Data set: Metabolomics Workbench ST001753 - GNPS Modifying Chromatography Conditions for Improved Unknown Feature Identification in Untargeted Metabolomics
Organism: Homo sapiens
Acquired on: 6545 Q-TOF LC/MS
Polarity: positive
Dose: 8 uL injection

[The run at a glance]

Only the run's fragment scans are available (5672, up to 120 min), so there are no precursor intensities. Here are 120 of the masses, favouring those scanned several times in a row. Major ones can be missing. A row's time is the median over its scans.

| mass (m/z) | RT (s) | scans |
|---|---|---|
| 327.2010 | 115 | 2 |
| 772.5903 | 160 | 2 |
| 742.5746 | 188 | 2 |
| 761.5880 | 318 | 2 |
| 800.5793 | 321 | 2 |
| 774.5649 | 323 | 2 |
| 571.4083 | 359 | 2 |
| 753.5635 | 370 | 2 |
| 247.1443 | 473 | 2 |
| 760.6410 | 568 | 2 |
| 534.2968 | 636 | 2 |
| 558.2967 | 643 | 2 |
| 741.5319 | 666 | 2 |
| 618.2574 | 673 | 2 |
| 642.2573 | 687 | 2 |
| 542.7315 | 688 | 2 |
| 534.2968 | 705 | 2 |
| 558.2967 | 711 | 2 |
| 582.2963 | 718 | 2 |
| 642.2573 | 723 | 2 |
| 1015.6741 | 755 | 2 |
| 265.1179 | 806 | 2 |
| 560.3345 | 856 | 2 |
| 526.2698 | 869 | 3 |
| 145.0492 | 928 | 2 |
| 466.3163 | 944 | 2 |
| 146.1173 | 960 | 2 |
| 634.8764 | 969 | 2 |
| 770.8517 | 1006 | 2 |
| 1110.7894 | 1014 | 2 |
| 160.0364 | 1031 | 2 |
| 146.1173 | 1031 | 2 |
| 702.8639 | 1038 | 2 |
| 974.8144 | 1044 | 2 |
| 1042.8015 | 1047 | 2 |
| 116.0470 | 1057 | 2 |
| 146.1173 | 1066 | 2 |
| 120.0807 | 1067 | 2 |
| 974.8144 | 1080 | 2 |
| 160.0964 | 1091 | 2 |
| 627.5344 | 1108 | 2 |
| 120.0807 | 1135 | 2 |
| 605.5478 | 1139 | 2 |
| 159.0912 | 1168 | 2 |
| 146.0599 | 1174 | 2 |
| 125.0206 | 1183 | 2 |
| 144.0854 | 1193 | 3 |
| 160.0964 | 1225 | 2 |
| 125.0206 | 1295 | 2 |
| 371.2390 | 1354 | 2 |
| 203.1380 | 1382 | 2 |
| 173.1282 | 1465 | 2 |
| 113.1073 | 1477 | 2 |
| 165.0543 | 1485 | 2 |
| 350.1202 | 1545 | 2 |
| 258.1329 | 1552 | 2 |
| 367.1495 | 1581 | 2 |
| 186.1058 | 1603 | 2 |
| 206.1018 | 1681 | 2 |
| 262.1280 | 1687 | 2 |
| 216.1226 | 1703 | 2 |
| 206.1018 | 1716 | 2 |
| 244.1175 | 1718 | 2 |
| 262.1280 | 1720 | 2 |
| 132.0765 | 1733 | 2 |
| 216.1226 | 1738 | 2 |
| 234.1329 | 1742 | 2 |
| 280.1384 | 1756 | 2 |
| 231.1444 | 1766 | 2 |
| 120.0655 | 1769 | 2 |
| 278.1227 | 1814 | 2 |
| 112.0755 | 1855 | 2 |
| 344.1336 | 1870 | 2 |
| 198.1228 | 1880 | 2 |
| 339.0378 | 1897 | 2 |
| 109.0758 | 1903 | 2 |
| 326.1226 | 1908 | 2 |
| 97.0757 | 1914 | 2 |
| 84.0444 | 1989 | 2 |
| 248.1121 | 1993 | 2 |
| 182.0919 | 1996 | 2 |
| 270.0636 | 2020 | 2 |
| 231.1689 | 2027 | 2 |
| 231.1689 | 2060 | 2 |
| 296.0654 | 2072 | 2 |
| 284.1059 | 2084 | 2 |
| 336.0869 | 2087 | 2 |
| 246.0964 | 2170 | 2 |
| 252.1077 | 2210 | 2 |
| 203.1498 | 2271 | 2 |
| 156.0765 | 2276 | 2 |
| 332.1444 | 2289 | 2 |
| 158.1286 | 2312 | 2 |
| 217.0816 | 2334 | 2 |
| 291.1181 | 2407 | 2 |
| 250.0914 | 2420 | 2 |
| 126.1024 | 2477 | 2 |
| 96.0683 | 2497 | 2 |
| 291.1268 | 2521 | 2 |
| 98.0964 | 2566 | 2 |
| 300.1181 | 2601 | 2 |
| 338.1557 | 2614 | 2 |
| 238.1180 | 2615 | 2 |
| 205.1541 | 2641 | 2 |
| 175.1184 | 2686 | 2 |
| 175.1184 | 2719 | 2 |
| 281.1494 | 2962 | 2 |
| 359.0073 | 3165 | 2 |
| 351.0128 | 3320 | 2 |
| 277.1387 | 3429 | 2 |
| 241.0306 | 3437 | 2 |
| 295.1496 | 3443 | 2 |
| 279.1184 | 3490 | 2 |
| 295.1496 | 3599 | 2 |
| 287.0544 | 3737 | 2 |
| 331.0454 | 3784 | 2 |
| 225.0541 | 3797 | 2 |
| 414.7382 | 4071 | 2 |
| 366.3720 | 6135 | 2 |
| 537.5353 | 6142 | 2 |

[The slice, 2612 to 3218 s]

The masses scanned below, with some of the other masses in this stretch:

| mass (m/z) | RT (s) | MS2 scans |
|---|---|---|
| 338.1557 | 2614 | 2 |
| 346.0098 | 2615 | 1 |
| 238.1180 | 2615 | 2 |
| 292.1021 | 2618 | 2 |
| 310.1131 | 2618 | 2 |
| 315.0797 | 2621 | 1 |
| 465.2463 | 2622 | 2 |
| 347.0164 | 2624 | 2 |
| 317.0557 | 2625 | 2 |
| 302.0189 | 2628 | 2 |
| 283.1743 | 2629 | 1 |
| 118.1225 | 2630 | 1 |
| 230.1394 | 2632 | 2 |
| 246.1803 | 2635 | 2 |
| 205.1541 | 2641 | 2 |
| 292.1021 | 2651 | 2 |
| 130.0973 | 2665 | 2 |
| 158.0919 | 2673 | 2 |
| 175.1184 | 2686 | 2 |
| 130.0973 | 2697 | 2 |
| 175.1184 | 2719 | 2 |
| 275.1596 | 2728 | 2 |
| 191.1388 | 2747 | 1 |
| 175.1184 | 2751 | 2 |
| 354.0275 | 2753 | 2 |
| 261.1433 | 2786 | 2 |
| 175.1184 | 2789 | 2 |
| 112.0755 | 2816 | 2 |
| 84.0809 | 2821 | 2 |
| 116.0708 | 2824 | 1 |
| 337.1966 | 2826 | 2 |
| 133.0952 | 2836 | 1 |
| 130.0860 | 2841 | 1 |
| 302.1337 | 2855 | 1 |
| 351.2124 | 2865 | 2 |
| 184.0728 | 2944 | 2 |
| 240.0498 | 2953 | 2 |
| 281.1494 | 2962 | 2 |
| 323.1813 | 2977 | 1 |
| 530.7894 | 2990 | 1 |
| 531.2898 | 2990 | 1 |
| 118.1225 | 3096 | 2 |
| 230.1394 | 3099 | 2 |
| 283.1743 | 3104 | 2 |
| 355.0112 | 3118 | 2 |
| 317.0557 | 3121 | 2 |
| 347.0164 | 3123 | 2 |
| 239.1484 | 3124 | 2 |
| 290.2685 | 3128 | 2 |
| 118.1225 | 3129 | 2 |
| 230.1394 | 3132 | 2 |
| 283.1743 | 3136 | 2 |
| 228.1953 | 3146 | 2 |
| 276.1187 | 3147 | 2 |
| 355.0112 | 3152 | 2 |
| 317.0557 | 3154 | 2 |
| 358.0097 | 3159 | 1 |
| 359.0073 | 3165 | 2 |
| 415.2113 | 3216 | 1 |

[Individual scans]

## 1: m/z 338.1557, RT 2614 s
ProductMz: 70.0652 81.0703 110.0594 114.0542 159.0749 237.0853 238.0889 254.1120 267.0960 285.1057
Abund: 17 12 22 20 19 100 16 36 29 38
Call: C12H24N3O8+; most likely C12H23N3O8 as [M+H]+. No structure assigned. Confidence 0.94.
Ranked candidates for C12H23N3O8 [M+H]+: NC(=O)NCCCC(NCC(=O)C(O)C(O)C(O)CO)C(=O)O (in silico), p=12%; NC(=O)NCCCC(NCC1(O)OC(CO)C(O)C1O)C(=O)O (in silico), p=3%; other, p=85%
Fragment ions: 267.0960 = C12H15N2O5+; 254.1120 = C11H16N3O4+; 237.0853 = C11H13N2O4+; 114.0542 = C5H8NO2+; 110.0594 = C6H8NO+; 81.0703 = C6H9+; 70.0652 = C4H8N+

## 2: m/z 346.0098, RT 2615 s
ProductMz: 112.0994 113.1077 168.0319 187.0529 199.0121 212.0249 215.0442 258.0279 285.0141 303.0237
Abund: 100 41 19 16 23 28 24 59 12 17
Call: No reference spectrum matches. No formula scored well. Small ions: 113.1077 C6H13N2+.

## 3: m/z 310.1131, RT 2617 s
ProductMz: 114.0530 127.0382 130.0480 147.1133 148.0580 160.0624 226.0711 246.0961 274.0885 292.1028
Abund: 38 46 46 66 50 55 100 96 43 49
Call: C11H20NO9+; most likely C11H19NO9 as [M+H]+. No structure assigned. Confidence 0.85.
Ranked candidates for C11H19NO9 [M+H]+: O=CC(NC(CCC(=O)O)C(=O)O)C(O)C(O)C(O)CO, p=14%; O=C(O)CCC(NCC(=O)C(O)C(O)C(O)CO)C(=O)O, p=9%; other, p=77%
Fragment ions: 292.1028 = C11H18NO8+ (H2O lost); 246.0961 = C10H16NO6+ (CH2O2 + H2O lost); 226.0711 = C10H12NO5+; 127.0382 = C6H7O3+

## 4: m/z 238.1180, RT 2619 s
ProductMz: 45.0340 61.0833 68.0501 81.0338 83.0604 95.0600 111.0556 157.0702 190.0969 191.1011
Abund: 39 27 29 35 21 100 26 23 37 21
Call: Best ion formula, uncertain: C11H16N3O3+. Confidence 0.58.
Ranked candidates for C11H15N3O3 [M+H]+: O=C(CCCCC(=O)Nc1cccnc1)NO (in silico), p=13%; other, p=87%
Fragment ions: 190.0969 = C10H12N3O+ (CH4O2 lost); 111.0556 = C5H7N2O+; 95.0600 = C5H7N2+; 83.0604 = C4H7N2+; 81.0338 = C5H5O+; 68.0501 = C4H6N+; 45.0340 = C2H5O+

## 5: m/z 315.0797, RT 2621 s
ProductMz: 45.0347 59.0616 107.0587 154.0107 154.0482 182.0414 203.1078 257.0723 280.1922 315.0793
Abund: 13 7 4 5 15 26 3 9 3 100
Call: [M+Na]+ of C10H16N2O8; best candidate, uncertain: EDTA, O=C(O)CN(CCN(CC(=O)O)CC(=O)O)CC(=O)O. A better scan would help confirm this. Confidence 0.60.
Ranked candidates for C10H16N2O8 [M+Na]+: EDTA, O=C(O)CN(CCN(CC(=O)O)CC(=O)O)CC(=O)O, p=60%; other, p=40%
Fragment ions: 315.0793 = precursor; 182.0414 = C6H9NNaO4+; 154.0482 = C5H9NNaO3+; 154.0107 = C4H5NNaO4+; 107.0587 = C4H8N2Na+

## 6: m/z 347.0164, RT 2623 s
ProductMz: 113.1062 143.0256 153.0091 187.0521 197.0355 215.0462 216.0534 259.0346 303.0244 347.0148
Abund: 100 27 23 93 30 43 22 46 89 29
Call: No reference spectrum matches. No formula scored well. Small ions: 113.1062 C6H13N2+.

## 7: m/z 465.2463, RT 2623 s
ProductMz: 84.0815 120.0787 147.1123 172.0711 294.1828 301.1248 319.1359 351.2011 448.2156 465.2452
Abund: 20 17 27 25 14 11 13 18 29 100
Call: Best ion formula, uncertain: C21H33N6O6+. Confidence 0.58.
Fragment ions: 465.2452 = precursor; 351.2011 = C17H27N4O4+; 319.1359 = C10H19N6O6+; 301.1248 = C10H17N6O5+; 172.0711 = C6H10N3O3+; 147.1123 = C6H15N2O2+; 84.0815 = C5H10N+

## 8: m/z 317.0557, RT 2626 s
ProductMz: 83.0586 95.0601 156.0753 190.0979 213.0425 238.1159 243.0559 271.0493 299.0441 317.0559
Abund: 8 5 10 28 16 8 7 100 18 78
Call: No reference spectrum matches. Candidate ion formulas, none certain: C13H14N2NaO4S+ 0.13. Precursor loses H2O to 299.0441, CH2O2 to 271.0493. Small ions: 95.0601 C5H7N2+.

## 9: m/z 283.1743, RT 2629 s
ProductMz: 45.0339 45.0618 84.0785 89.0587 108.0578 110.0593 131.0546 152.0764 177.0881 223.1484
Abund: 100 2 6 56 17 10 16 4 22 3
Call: [M+H]+ of C12H26O7; best candidate, uncertain: Hexaethylene glycol, OCCOCCOCCOCCOCCOCCO. Confidence 0.67. Class: Organooxygen compounds.
Ranked candidates for C12H26O7 [M+H]+: Hexaethylene glycol, OCCOCCOCCOCCOCCOCCO, p=67%; other, p=33%
Fragment ions: 108.0578 = C7H8O+•; 89.0587 = C4H9O2+; 45.0339 = C2H5O+

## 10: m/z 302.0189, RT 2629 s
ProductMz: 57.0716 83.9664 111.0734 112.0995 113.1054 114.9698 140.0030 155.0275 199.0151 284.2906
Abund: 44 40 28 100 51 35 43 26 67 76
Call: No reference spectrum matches. No formula scored well.

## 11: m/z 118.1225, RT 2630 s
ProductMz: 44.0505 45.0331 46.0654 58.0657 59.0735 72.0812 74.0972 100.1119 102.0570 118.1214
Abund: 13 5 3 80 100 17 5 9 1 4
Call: [M+H]+ of C6H15NO, probably N,N-Diethylethanolamine, CCN(CC)CCO. Confidence 0.80. Class: Organonitrogen compounds.
Ranked candidates for C6H15NO [M+H]+: N,N-Diethylethanolamine, CCN(CC)CCO, p=80%; other, p=20%
Fragment ions: 118.1214 = precursor; 100.1119 = C6H14N+ (H2O lost); 74.0972 = C4H12N+ (C2H4O lost); 72.0812 = C4H10N+ (C2H6O lost); 58.0657 = C3H8N+ (C3H8O lost); 45.0331 = C2H5O+ (C4H11N lost)

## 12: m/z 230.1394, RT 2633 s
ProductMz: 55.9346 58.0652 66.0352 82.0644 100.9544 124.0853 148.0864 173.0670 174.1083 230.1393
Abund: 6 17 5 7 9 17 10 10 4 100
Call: Best ion formula, uncertain: C12H16N5+.

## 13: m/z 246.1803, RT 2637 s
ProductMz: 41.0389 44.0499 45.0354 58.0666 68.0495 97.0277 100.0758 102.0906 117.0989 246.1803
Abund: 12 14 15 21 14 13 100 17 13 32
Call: Best ion formula, uncertain: C11H24N3O3+. Confidence 0.80.
Fragment ions: 246.1803 = precursor; 102.0906 = C5H12NO+; 100.0758 = C5H10NO+; 97.0277 = C5H5O2+; 68.0495 = C4H6N+; 44.0499 = C2H6N+; 41.0389 = C3H5+

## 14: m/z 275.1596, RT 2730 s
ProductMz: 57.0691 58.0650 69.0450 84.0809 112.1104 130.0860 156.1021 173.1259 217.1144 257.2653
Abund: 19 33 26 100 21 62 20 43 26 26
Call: Best ion formula, uncertain: C12H23N2O5+. Confidence 0.61. Class: Carboxylic acids and derivatives.
Fragment ions: 156.1021 = C8H14NO2+; 130.0860 = C6H12NO2+; 84.0809 = C5H10N+; 69.0450 = C3H5N2+; 58.0650 = C3H8N+; 57.0691 = C4H9+

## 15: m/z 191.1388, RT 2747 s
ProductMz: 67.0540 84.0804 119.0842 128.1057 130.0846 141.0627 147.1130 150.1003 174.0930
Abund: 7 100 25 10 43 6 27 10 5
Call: C8H19N2O3+; most likely C8H18N2O3 as [M+H]+. No structure assigned. Confidence 0.94. Class: Carboxylic acids and derivatives.
Ranked candidates for C8H18N2O3 [M+H]+: 2-amino-6-(2-hydroxyethylamino)hexanoic acid, NC(CCCCNCCO)C(=O)O, p=22%; C[N+](C)([O-])CCCCC(N)C(=O)O (in silico), p=3%; other, p=75%
Fragment ions: 147.1130 = C6H15N2O2+ (C2H4O lost); 84.0804 = C5H10N+; 67.0540 = C5H7+

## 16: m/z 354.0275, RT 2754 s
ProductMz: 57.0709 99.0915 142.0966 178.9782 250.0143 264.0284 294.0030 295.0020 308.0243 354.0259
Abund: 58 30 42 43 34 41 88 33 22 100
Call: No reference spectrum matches. No formula scored well. Small ions: 142.0966 C6H12N3O+, 99.0915 C5H11N2+.

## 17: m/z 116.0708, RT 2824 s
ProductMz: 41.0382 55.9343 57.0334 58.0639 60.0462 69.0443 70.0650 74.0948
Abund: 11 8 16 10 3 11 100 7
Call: [M+H]+ of C5H9NO2; best candidate, uncertain: Proline, O=C(O)C1CCCN1. Confidence 0.53. Class: Carboxylic acids and derivatives.
Ranked candidates for C5H9NO2 [M+H]+: Proline, O=C(O)C1CCCN1, p=53%; other, p=47%
Fragment ions: 70.0650 = C4H8N+ (CH2O2 lost); 57.0334 = C3H5O+ (C2H5NO lost); 41.0382 = C3H5+ (C2H5NO2 lost)

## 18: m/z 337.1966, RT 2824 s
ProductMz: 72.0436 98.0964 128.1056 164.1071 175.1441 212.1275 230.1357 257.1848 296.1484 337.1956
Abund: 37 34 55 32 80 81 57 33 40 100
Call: C14H29N2O7+; most likely C14H28N2O7 as [M+H]+. No structure assigned. Confidence 0.90.
Fragment ions: 337.1956 = precursor; 257.1848 = C13H25N2O3+ (CH4O4 lost); 212.1275 = C11H18NO3+; 175.1441 = C8H19N2O2+; 164.1071 = C10H14NO+; 98.0964 = C6H12N+; 72.0436 = C3H6NO+

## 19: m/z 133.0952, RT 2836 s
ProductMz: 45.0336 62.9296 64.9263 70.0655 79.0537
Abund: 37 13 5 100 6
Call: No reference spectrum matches. No formula scored well. Small ions: 45.0336 C2H5O+.

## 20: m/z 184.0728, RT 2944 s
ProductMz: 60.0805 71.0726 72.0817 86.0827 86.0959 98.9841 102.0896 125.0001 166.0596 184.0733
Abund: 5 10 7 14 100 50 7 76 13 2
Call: Ion formula C5H15NO4P+; adduct and structure open. Confidence 1.00.
Ranked candidates for C5H14NO4P [M]+: Phosphocholine, C[N+](C)(C)CCOP(=O)([O-])O, p=48%; other, p=52%
Fragment ions: 184.0733 = precursor; 125.0001 = C2H6O4P+ (C3H9N lost); 98.9841 = H4O4P+ (C5H11N lost); 86.0959 = C5H12N+ (H3PO4 lost); 60.0805 = C3H10N+

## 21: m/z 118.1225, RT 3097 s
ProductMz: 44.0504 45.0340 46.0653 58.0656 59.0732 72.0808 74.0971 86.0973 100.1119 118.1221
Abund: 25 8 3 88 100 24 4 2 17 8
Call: [M+H]+ of C6H15NO, probably N,N-Diethylethanolamine, CCN(CC)CCO. Confidence 0.80. Class: Organonitrogen compounds.
Ranked candidates for C6H15NO [M+H]+: N,N-Diethylethanolamine, CCN(CC)CCO, p=80%; other, p=20%
Fragment ions: 118.1221 = precursor; 100.1119 = C6H14N+ (H2O lost); 74.0971 = C4H12N+ (C2H4O lost); 72.0808 = C4H10N+ (C2H6O lost); 58.0656 = C3H8N+ (C3H8O lost); 45.0340 = C2H5O+ (C4H11N lost); 44.0504 = C2H6N+ (C4H10O lost)

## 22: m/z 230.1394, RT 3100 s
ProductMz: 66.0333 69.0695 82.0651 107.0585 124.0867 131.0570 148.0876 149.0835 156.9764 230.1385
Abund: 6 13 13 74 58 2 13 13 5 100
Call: Ion formula C12H16N5+; adduct and structure open. Confidence 0.94. Class: Diazines.
Fragment ions: 230.1385 = precursor; 148.0876 = C8H10N3+ (C4H6N2 lost); 124.0867 = C6H10N3+; 82.0651 = C5H8N+; 69.0695 = C5H9+; 66.0333 = C4H4N+

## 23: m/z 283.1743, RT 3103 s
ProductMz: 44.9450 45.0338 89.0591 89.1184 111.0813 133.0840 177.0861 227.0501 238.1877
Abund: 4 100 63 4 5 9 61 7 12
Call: [M+H]+ of C12H26O7; best candidate, uncertain: Hexaethylene glycol, OCCOCCOCCOCCOCCOCCO. The call may need more than this one scan. Confidence 0.64.
Ranked candidates for C12H26O7 [M+H]+: Hexaethylene glycol, OCCOCCOCCOCCOCCOCCO, p=64%; other, p=36%
Fragment ions: 111.0813 = C7H11O+; 89.0591 = C4H9O2+; 45.0338 = C2H5O+

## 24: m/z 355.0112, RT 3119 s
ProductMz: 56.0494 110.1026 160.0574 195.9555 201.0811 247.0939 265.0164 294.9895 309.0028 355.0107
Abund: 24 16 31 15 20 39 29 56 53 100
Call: Best ion formula, uncertain: C15H10ClF2N2O2S+.

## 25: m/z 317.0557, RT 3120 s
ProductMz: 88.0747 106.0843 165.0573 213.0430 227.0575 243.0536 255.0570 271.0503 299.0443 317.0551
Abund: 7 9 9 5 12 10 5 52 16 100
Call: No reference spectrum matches. Candidate ion formulas, none certain: C13H14N2NaO4S+ 0.18. Precursor loses H2O to 299.0443, CH2O2 to 271.0503. Small ions: 88.0747 C4H10NO+.

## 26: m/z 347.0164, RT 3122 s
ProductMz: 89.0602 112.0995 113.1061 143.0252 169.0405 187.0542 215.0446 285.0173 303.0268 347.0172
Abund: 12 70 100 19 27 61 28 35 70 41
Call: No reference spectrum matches. No formula scored well. Precursor loses CO2 to 303.0268. Small ions: 89.0602 C4H9O2+.

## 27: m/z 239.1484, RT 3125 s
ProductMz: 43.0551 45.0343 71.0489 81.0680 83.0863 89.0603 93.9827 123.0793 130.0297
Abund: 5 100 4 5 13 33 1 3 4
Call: [M+H]+ of C10H22O6; best candidate, uncertain: pentaethylene glycol, OCCOCCOCCOCCOCCO. Confidence 0.60. Class: Organooxygen compounds.
Ranked candidates for C10H22O6 [M+H]+: pentaethylene glycol, OCCOCCOCCOCCOCCO, p=60%; other, p=40%
Fragment ions: 89.0603 = C4H9O2+; 83.0863 = C6H11+; 71.0489 = C4H7O+; 45.0343 = C2H5O+; 43.0551 = C3H7+

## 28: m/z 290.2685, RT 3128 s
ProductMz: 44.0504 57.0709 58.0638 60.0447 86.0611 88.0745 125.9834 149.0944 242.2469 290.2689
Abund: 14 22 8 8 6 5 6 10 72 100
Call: Tentatively N,N-bis(2-hydroxyethyl)dodecan-1-amine oxide, CCCCCCCCCCCC[N+]([O-])(CCO)CCO or a related isomer (C16H35NO3, [M+H]+). Confidence 0.61. Class: Organonitrogen compounds. A better scan would help confirm this.
Fragment ions: 290.2689 = precursor; 242.2469 = C15H32NO+ (CH4O2 lost); 60.0447 = C2H6NO+; 44.0504 = C2H6N+

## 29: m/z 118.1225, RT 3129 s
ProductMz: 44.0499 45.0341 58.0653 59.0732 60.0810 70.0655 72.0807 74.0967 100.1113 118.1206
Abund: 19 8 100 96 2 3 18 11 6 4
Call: [M+H]+ of C6H15NO, probably N,N-Diethylethanolamine, CCN(CC)CCO. Confidence 0.80. Class: Organonitrogen compounds.
Ranked candidates for C6H15NO [M+H]+: N,N-Diethylethanolamine, CCN(CC)CCO, p=80%; other, p=20%
Fragment ions: 100.1113 = C6H14N+ (H2O lost); 74.0967 = C4H12N+ (C2H4O lost); 72.0807 = C4H10N+ (C2H6O lost); 58.0653 = C3H8N+ (C3H8O lost); 45.0341 = C2H5O+ (C4H11N lost); 44.0499 = C2H6N+ (C4H10O lost)

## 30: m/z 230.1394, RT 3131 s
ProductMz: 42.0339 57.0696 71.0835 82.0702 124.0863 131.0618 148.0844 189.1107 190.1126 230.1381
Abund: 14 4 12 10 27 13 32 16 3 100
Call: Ion formula C12H16N5+; adduct and structure open. A better scan would help confirm this.

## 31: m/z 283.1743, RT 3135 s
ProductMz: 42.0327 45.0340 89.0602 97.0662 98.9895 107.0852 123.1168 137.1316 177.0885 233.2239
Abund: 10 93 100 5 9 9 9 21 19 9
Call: [M+H]+ of C12H26O7; best candidate, uncertain: Hexaethylene glycol, OCCOCCOCCOCCOCCOCCO. Confidence 0.66. Class: Organooxygen compounds.
Ranked candidates for C12H26O7 [M+H]+: Hexaethylene glycol, OCCOCCOCCOCCOCCOCCO, p=66%; other, p=34%
Fragment ions: 137.1316 = C10H17+; 123.1168 = C9H15+; 107.0852 = C8H11+; 89.0602 = C4H9O2+; 45.0340 = C2H5O+

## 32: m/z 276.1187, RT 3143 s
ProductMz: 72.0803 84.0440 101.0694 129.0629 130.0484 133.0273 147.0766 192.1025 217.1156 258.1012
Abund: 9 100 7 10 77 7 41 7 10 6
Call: Best ion formula, uncertain: C10H18N3O6+. The call may need more than this one scan. Confidence 0.69.
Fragment ions: 147.0766 = C5H11N2O3+; 84.0440 = C4H6NO+; 72.0803 = C4H10N+

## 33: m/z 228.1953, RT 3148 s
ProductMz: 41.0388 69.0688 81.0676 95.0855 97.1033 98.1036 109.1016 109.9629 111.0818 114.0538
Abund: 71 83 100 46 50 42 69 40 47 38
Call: Ion formula C13H26NO2+; adduct and structure open.

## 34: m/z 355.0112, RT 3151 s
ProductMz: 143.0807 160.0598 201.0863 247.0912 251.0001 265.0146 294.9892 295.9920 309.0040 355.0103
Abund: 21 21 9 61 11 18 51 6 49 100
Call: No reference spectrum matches. No formula scored well. Precursor loses C2H4O2 to 294.9892. Small ions: 143.0807 C6H11N2O2+.

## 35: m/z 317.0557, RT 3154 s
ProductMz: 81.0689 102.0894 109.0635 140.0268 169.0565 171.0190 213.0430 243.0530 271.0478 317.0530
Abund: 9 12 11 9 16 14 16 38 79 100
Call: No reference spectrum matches. Candidate ion formulas, none certain: C10H13N4O6S+ 0.09.

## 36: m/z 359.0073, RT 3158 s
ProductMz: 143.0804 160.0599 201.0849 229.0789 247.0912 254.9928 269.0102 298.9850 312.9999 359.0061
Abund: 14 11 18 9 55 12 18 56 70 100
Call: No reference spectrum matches. Candidate ion formulas, none certain: C13H16BrN2O3S+ 0.10. Precursor loses C2H4O2 to 298.9850.

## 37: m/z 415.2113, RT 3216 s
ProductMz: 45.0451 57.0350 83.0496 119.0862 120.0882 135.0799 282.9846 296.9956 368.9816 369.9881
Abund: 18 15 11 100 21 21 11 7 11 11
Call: C24H31O6+; most likely C24H30O6 as [M+H]+. No structure assigned. Confidence 0.82.
Ranked candidates for C24H30O6 [M+H]+: Austinoneol, C=C1C2(C)CC3=C(C)C4(C=CC(=O)OC4(C)C)CCC3(C)C1(C(=O)OC)C(=O)C2O, p=14%; other, p=86%
Fragment ions: 135.0799 = C9H11O+; 119.0862 = C9H11+; 83.0496 = C5H7O+

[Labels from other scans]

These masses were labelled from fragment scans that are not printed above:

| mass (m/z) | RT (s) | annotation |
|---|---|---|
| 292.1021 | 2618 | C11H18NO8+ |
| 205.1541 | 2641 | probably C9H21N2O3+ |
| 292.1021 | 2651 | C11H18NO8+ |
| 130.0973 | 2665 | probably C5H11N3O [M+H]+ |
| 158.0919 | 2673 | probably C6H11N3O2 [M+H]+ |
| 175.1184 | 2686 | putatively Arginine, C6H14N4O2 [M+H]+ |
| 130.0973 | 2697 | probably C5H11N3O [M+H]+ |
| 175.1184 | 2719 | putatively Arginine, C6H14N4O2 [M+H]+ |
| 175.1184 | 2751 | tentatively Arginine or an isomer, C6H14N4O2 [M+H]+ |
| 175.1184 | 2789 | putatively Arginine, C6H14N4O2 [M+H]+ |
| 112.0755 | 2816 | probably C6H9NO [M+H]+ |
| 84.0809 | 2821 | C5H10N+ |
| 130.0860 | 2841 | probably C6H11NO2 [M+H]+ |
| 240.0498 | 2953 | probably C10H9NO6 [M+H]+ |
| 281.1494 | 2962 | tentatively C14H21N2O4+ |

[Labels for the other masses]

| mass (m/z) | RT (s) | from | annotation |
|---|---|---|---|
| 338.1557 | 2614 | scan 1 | probably C12H23N3O8 [M+H]+ |
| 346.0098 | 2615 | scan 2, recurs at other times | unknown (perhaps background, or a peak's tail) |
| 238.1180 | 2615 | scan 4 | tentatively C11H16N3O3+ |
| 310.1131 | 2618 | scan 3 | probably C11H19NO9 [M+H]+ |
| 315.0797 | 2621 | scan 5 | tentatively EDTA, C10H16N2O8 [M+Na]+, usually a lab contaminant |
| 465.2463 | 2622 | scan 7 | tentatively C21H33N6O6+ |
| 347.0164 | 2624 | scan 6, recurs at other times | unknown (perhaps background, or a peak's tail) |
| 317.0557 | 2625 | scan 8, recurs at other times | unknown (perhaps background, or a peak's tail) |
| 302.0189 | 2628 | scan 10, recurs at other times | unknown (perhaps background, or a peak's tail) |
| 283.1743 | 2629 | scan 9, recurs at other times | tentatively Hexaethylene glycol, C12H26O7 [M+H]+, usually a lab contaminant (perhaps background, or a peak's tail) |
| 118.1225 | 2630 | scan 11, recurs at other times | likely N,N-Diethylethanolamine, C6H15NO [M+H]+, usually a lab contaminant (perhaps background, or a peak's tail) |
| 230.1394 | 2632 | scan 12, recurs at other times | tentatively C12H16N5+ (perhaps background, or a peak's tail) |
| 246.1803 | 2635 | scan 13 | tentatively C11H24N3O3+ |
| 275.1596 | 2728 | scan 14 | tentatively C12H23N2O5+ |
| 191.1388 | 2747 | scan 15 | probably C8H18N2O3 [M+H]+ |
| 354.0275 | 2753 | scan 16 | unknown |
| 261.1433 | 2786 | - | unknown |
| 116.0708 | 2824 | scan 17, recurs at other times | tentatively Proline, C5H9NO2 [M+H]+ (perhaps background, or a peak's tail) |
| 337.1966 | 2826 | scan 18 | probably C14H28N2O7 [M+H]+ |
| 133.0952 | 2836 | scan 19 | unknown |
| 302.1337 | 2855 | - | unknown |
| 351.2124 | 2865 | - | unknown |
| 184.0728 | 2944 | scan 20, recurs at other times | C5H15NO4P+ (perhaps background, or a peak's tail) |
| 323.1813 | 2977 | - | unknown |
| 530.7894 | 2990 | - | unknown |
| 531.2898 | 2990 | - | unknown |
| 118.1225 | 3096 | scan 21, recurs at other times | likely N,N-Diethylethanolamine, C6H15NO [M+H]+, usually a lab contaminant (perhaps background, or a peak's tail) |
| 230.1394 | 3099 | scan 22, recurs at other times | C12H16N5+ (perhaps background, or a peak's tail) |
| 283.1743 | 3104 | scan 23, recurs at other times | tentatively Hexaethylene glycol, C12H26O7 [M+H]+, usually a lab contaminant (perhaps background, or a peak's tail) |
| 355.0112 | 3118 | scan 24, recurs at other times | tentatively C15H10ClF2N2O2S+ (perhaps background, or a peak's tail) |
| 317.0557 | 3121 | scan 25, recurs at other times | unknown (perhaps background, or a peak's tail) |
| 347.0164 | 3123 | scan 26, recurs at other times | unknown (perhaps background, or a peak's tail) |
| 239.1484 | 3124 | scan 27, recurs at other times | tentatively pentaethylene glycol, C10H22O6 [M+H]+, usually a lab contaminant (perhaps background, or a peak's tail) |
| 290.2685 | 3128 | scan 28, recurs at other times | tentatively N,N-bis(2-hydroxyethyl)dodecan-1-amine oxide or an isomer, C16H35NO3 [M+H]+, usually a lab contaminant (perhaps background, or a peak's tail) |
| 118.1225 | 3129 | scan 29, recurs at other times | likely N,N-Diethylethanolamine, C6H15NO [M+H]+, usually a lab contaminant (perhaps background, or a peak's tail) |
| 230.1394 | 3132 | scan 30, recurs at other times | probably C12H16N5+ (perhaps background, or a peak's tail) |
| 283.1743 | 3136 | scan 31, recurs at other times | tentatively Hexaethylene glycol, C12H26O7 [M+H]+, usually a lab contaminant (perhaps background, or a peak's tail) |
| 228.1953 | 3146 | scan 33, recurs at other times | probably C13H26NO2+ (perhaps background, or a peak's tail) |
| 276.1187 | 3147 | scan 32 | tentatively C10H18N3O6+ |
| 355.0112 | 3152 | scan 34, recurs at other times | unknown (perhaps background, or a peak's tail) |
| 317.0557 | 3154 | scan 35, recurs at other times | unknown (perhaps background, or a peak's tail) |
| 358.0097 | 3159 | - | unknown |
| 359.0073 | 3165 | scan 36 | unknown |
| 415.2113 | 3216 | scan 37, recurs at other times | probably C24H30O6 [M+H]+ (perhaps background, or a peak's tail) |